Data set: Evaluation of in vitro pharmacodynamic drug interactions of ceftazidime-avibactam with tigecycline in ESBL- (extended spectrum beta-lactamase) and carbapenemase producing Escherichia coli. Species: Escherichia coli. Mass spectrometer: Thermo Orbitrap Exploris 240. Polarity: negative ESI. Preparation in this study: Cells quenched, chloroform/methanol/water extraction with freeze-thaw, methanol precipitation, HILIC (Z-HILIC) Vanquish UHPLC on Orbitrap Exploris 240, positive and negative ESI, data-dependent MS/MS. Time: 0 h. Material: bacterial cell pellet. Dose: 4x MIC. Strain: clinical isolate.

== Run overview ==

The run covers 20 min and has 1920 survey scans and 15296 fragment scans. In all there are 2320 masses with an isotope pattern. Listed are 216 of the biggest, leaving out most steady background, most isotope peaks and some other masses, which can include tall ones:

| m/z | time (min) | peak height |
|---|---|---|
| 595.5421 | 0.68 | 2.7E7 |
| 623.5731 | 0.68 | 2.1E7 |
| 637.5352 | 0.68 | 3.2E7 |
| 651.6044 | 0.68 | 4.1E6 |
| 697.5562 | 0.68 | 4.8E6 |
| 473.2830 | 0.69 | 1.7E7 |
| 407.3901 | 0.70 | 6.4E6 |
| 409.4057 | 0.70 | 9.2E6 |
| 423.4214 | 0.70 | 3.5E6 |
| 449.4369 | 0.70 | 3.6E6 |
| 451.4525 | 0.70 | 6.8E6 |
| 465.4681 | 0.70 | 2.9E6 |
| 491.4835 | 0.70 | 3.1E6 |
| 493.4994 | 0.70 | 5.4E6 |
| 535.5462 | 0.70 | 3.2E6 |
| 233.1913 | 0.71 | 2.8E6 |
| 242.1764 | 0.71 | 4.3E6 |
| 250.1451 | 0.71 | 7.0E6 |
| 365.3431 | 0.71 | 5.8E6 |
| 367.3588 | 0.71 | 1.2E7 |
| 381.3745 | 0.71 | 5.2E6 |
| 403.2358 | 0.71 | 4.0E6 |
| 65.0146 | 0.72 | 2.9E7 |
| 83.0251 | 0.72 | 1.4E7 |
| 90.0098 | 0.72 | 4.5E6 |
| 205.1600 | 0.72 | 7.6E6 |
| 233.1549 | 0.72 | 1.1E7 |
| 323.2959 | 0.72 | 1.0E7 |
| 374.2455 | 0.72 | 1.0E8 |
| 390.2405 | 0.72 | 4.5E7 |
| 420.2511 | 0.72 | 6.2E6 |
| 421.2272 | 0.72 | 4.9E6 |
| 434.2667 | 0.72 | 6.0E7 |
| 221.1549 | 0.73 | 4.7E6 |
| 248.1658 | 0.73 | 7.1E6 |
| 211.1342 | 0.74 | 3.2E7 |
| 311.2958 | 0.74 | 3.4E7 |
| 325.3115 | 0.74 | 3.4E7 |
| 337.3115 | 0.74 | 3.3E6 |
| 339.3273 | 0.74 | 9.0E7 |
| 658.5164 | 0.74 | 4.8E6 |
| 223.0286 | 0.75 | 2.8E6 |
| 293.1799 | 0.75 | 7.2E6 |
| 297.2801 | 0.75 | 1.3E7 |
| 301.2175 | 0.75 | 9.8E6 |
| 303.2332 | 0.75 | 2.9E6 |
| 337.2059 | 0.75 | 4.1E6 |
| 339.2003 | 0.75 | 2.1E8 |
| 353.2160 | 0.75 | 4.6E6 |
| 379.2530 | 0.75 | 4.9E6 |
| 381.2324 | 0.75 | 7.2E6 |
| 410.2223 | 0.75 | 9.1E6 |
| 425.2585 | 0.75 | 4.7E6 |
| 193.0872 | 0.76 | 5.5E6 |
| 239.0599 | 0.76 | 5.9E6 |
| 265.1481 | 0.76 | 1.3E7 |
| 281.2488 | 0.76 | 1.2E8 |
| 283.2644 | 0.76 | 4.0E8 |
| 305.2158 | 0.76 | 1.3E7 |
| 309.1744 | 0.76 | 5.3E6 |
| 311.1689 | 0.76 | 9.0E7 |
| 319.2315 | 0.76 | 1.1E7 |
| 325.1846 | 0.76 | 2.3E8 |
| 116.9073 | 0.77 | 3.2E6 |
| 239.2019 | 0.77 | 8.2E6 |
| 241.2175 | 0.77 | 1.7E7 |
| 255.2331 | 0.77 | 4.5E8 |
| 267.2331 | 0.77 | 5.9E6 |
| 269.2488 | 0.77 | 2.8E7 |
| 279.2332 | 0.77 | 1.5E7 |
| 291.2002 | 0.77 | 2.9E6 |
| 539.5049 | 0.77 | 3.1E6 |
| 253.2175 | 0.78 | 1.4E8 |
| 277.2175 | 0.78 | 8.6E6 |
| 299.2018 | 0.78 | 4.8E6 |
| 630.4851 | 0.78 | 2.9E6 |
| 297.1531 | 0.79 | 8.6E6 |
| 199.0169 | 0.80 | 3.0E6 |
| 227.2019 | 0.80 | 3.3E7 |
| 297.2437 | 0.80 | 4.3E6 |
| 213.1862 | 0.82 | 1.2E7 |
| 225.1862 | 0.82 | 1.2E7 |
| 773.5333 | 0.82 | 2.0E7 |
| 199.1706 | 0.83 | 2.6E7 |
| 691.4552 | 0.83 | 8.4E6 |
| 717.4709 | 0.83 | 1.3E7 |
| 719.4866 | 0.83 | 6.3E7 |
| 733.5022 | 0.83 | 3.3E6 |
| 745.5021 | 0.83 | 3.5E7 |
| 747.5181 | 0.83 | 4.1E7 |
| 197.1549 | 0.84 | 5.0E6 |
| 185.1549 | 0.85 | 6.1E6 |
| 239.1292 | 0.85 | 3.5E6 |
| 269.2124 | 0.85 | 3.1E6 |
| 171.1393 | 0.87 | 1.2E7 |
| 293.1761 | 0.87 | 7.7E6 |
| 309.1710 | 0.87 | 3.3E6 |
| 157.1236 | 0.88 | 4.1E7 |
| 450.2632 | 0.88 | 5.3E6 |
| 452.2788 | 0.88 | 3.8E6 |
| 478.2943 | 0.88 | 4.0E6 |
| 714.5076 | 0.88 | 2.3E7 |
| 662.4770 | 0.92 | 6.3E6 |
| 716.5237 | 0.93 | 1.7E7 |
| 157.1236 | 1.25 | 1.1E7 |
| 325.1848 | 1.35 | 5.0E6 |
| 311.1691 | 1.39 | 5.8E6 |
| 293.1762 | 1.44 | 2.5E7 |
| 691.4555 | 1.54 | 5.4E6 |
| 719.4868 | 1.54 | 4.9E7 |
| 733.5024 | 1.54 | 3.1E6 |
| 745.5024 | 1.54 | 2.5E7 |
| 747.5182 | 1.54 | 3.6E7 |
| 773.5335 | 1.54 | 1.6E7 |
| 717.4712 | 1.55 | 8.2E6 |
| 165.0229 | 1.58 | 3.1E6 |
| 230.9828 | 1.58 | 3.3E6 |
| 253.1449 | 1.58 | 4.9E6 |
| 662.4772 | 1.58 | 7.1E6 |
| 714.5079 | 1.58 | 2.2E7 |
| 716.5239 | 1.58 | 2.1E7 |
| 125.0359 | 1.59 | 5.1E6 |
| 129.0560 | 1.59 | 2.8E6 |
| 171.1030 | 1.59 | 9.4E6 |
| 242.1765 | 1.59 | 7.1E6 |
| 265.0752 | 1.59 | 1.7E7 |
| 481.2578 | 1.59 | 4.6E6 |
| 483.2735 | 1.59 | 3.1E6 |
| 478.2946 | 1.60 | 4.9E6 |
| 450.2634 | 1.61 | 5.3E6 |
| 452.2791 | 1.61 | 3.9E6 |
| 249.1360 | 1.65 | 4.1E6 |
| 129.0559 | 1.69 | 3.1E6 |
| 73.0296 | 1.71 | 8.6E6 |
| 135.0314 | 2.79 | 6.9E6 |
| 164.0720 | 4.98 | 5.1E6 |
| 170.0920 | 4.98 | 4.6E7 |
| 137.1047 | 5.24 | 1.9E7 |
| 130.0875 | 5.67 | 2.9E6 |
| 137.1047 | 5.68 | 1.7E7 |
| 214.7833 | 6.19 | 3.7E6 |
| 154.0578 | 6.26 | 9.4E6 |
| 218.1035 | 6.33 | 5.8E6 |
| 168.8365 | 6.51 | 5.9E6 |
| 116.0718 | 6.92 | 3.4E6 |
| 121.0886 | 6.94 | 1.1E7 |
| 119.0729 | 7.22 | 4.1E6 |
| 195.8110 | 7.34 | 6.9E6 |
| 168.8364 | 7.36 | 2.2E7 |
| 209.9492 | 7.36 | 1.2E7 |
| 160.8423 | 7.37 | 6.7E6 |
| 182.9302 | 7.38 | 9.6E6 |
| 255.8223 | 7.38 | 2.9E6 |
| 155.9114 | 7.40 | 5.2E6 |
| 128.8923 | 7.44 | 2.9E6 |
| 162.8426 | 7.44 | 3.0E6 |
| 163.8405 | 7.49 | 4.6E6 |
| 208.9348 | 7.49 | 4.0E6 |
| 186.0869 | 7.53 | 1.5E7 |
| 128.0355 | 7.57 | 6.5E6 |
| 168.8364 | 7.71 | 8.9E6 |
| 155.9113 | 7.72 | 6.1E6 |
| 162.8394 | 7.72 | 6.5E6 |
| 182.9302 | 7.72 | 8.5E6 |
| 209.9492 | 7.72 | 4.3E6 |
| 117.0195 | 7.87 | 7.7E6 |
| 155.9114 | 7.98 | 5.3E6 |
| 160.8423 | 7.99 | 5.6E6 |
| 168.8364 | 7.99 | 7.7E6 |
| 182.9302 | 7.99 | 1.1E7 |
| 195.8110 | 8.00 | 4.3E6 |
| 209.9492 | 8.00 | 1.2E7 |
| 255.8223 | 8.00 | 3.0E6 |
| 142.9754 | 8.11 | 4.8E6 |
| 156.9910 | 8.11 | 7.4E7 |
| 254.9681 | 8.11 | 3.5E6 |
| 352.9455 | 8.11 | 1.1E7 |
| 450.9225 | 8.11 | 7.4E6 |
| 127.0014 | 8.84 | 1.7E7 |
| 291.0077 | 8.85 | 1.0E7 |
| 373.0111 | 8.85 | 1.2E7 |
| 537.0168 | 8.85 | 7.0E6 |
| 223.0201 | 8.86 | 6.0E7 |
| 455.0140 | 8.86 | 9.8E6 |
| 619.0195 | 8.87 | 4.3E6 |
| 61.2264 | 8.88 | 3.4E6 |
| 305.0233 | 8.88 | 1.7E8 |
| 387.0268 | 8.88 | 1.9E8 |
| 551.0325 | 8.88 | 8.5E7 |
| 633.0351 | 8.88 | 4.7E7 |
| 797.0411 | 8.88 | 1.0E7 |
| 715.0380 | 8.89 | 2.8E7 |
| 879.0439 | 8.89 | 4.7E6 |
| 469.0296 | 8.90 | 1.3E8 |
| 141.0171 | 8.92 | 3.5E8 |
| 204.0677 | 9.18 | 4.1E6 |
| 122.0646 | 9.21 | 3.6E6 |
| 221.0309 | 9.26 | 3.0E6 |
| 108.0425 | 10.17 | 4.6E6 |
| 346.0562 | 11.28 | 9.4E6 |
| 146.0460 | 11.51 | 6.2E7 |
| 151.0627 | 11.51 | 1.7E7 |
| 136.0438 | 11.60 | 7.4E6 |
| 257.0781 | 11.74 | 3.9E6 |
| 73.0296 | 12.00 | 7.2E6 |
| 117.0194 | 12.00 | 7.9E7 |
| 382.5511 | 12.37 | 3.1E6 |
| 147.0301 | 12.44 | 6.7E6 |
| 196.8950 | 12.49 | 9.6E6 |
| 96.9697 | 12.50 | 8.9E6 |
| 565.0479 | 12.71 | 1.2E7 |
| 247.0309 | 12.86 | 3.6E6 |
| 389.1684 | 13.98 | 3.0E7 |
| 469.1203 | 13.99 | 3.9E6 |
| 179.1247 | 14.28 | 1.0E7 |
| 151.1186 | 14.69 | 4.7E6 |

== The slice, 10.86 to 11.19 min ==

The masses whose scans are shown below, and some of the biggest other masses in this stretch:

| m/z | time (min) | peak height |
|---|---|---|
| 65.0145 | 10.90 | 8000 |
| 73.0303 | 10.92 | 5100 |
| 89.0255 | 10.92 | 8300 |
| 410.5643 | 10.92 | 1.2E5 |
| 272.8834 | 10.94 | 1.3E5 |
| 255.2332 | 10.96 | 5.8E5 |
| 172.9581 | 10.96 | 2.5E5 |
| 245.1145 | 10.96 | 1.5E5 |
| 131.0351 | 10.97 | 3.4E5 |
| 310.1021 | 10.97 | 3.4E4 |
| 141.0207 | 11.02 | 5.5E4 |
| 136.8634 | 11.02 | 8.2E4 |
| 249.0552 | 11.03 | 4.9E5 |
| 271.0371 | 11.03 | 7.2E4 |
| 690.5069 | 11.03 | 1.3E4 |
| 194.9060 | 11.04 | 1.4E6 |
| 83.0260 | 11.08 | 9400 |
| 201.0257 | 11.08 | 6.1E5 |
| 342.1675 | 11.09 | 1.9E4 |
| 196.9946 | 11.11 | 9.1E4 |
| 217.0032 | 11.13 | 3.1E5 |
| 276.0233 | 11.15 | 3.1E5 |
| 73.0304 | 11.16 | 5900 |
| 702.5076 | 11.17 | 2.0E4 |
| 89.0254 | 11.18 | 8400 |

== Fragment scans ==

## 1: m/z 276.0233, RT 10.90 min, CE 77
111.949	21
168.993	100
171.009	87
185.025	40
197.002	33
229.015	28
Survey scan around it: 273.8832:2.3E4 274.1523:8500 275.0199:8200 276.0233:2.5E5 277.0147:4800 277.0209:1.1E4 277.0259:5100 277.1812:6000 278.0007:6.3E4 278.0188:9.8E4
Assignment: Candidate ion formulas, none certain: C14H8ClFNO2-, score 0.35.

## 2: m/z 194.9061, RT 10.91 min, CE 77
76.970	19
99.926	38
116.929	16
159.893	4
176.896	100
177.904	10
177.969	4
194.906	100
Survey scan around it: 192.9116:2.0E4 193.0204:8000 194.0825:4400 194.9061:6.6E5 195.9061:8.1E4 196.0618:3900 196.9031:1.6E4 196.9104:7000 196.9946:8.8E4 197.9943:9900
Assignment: Reads as inorganic or metal-containing ion. Estimated probability 0.80.

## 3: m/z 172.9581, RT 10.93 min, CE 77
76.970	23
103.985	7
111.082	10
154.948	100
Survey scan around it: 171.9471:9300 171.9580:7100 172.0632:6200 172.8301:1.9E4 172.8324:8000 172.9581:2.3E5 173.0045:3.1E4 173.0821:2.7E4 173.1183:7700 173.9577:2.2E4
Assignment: Reads as inorganic or metal-containing ion. Estimated probability 0.80.

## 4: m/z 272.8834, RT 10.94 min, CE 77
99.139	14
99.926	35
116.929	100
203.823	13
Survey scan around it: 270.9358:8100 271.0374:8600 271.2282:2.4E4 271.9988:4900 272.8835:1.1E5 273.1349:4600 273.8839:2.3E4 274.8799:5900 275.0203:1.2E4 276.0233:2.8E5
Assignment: Reads as inorganic or metal-containing ion. Estimated probability 0.65.

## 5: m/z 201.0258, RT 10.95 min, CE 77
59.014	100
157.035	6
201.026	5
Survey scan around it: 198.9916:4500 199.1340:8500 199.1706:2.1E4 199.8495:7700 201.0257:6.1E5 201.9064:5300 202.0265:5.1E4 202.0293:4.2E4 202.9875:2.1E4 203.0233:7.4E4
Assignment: Candidate ion formulas, none certain: C5H13O4S2-, score 0.16.

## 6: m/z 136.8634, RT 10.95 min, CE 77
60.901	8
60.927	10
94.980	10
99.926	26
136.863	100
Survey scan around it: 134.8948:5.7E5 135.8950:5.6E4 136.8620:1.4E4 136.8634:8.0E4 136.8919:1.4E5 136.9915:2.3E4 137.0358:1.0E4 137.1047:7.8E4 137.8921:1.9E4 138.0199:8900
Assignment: Reads as inorganic or metal-containing ion. A better scan would help confirm this. Estimated probability 0.78. The spectrum may be mixed.

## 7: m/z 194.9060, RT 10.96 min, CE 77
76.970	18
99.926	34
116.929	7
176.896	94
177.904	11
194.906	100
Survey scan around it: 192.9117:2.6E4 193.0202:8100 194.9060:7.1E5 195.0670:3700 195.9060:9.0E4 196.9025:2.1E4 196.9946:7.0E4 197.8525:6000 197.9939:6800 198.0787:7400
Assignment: Reads as inorganic or metal-containing ion. Estimated probability 0.80.

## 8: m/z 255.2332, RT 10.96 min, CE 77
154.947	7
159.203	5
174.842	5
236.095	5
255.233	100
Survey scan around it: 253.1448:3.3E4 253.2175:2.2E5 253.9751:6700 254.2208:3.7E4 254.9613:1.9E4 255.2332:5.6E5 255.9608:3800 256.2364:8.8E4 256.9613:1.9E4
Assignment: Ion formula C16H31O2-; adduct and structure open.

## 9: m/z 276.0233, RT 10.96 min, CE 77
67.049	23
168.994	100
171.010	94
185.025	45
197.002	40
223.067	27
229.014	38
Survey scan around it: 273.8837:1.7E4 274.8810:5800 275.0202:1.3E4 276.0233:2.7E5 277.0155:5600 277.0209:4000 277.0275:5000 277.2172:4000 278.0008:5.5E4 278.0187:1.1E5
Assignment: Candidate ion formulas, none certain: C14H8ClFNO2-, score 0.32.

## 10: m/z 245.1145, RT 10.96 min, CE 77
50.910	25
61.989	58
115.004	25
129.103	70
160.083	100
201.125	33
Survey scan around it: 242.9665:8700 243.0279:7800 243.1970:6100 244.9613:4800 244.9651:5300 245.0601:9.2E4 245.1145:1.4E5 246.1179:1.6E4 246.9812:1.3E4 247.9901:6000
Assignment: Ion formula C10H17N2O5-; adduct and structure open. Estimated probability 1.00. Class: Carboxylic acids and derivatives.
Assigned peaks:
- 115.004 C4H3O4-
- 129.103 C6H13N2O-
- 201.125 C9H17N2O3-

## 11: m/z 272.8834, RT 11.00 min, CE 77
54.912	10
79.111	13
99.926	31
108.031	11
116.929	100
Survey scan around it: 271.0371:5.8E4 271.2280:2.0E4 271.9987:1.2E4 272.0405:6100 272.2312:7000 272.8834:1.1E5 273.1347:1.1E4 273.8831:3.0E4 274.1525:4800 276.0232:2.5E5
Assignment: Reads as inorganic or metal-containing ion. Estimated probability 0.65.

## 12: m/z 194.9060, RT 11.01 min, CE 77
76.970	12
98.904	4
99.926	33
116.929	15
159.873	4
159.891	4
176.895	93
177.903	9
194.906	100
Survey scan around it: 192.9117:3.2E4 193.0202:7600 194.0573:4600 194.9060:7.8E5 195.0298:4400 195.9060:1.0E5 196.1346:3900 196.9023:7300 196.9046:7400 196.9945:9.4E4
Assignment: Reads as inorganic or metal-containing ion. Estimated probability 0.80.

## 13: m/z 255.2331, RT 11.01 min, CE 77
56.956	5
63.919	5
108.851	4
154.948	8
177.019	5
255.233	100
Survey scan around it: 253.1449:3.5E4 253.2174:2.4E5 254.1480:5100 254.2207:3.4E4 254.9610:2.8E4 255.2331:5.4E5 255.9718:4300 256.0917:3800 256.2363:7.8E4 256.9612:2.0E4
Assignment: Ion formula C16H31O2-; adduct and structure open.

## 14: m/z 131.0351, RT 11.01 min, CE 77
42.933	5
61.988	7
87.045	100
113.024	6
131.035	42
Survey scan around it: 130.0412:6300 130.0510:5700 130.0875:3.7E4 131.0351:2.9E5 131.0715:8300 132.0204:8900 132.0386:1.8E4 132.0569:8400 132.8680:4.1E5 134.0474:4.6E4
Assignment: Ion C5H7O4-, likely [M-H]- of C5H8O4; structure open. Estimated probability 0.99. Class: Fatty Acyls.
Possible structures for C5H8O4 [M-H]- (probability):
- Glutaric acid, O=C(O)CCCC(=O)O: 40%
- Methylsuccinic acid, CC(CC(=O)O)C(=O)O: 15%
- not listed: 45%
Assigned peaks:
- 87.045 C4H7O2-
- 113.024 C5H5O3-
- 131.035 C5H7O4- (precursor)

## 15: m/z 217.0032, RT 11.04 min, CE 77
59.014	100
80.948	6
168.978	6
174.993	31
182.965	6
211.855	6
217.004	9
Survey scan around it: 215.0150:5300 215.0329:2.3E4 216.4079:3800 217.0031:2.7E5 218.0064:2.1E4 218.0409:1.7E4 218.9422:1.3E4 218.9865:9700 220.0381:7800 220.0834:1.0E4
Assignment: Neutral losses: C2H2O to 174.993. Candidate ion formulas, none certain: C4H11O6P2-, score 0.11.

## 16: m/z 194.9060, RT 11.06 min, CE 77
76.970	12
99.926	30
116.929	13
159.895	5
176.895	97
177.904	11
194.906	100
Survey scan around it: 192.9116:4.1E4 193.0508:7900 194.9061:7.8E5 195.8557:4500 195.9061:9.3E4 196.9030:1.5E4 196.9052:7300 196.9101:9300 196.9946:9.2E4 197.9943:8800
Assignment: Reads as inorganic or metal-containing ion. Estimated probability 0.80.

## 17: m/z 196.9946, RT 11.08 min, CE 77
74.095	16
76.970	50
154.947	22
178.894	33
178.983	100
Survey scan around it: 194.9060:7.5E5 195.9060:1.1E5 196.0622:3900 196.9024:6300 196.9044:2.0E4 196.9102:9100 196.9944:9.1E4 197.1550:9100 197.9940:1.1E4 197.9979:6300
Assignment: Reads as inorganic or metal-containing ion. Estimated probability 0.80.

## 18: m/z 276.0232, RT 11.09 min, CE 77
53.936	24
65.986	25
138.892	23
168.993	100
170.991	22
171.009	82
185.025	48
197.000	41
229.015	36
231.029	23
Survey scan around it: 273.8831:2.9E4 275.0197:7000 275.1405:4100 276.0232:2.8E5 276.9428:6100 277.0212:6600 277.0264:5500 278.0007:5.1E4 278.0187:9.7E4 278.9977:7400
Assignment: Candidate ion formulas, none certain: C14H8ClFNO2-, score 0.12.

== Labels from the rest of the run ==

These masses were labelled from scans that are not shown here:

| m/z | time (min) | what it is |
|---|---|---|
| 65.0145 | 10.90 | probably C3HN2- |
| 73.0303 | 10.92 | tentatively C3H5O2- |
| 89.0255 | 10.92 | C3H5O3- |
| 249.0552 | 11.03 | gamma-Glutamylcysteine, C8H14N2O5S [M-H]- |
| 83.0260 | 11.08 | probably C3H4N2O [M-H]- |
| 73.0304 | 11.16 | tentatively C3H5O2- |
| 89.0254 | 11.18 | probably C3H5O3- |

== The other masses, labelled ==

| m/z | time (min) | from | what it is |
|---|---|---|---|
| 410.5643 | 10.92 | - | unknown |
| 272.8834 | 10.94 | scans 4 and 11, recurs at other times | probably an inorganic or metal-containing ion (perhaps background, or a peak's tail) |
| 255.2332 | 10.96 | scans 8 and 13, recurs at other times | probably C16H31O2- (perhaps background, or a peak's tail) |
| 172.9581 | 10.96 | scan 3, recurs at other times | probably an inorganic or metal-containing ion (perhaps background, or a peak's tail) |
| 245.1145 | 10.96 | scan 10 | C10H17N2O5- |
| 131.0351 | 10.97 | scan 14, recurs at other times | probably C5H8O4 [M-H]- (perhaps background, or a peak's tail) |
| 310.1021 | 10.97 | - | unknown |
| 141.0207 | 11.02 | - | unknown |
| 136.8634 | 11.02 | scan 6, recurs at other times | probably an inorganic or metal-containing ion (perhaps background, or a peak's tail) |
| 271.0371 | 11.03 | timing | probably [M+Na-2H]- of the molecule that gives 249.0552 (gamma-Glutamylcysteine) |
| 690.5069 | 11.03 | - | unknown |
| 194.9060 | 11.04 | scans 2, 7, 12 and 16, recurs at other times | probably an inorganic or metal-containing ion (perhaps background, or a peak's tail) |
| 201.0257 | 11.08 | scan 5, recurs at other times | unknown (perhaps background, or a peak's tail) |
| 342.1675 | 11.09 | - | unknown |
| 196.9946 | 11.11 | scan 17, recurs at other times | probably an inorganic or metal-containing ion (perhaps background, or a peak's tail) |
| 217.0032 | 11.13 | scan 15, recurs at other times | unknown (perhaps background, or a peak's tail) |
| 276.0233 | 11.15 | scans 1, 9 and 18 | unknown |
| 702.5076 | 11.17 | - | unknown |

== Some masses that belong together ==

- At 11.03 min, 2 masses probably come from one molecule, gamma-Glutamylcysteine (C8H14N2O5S): 249.0552 [M-H]- and 271.0371 [M+Na-2H]-.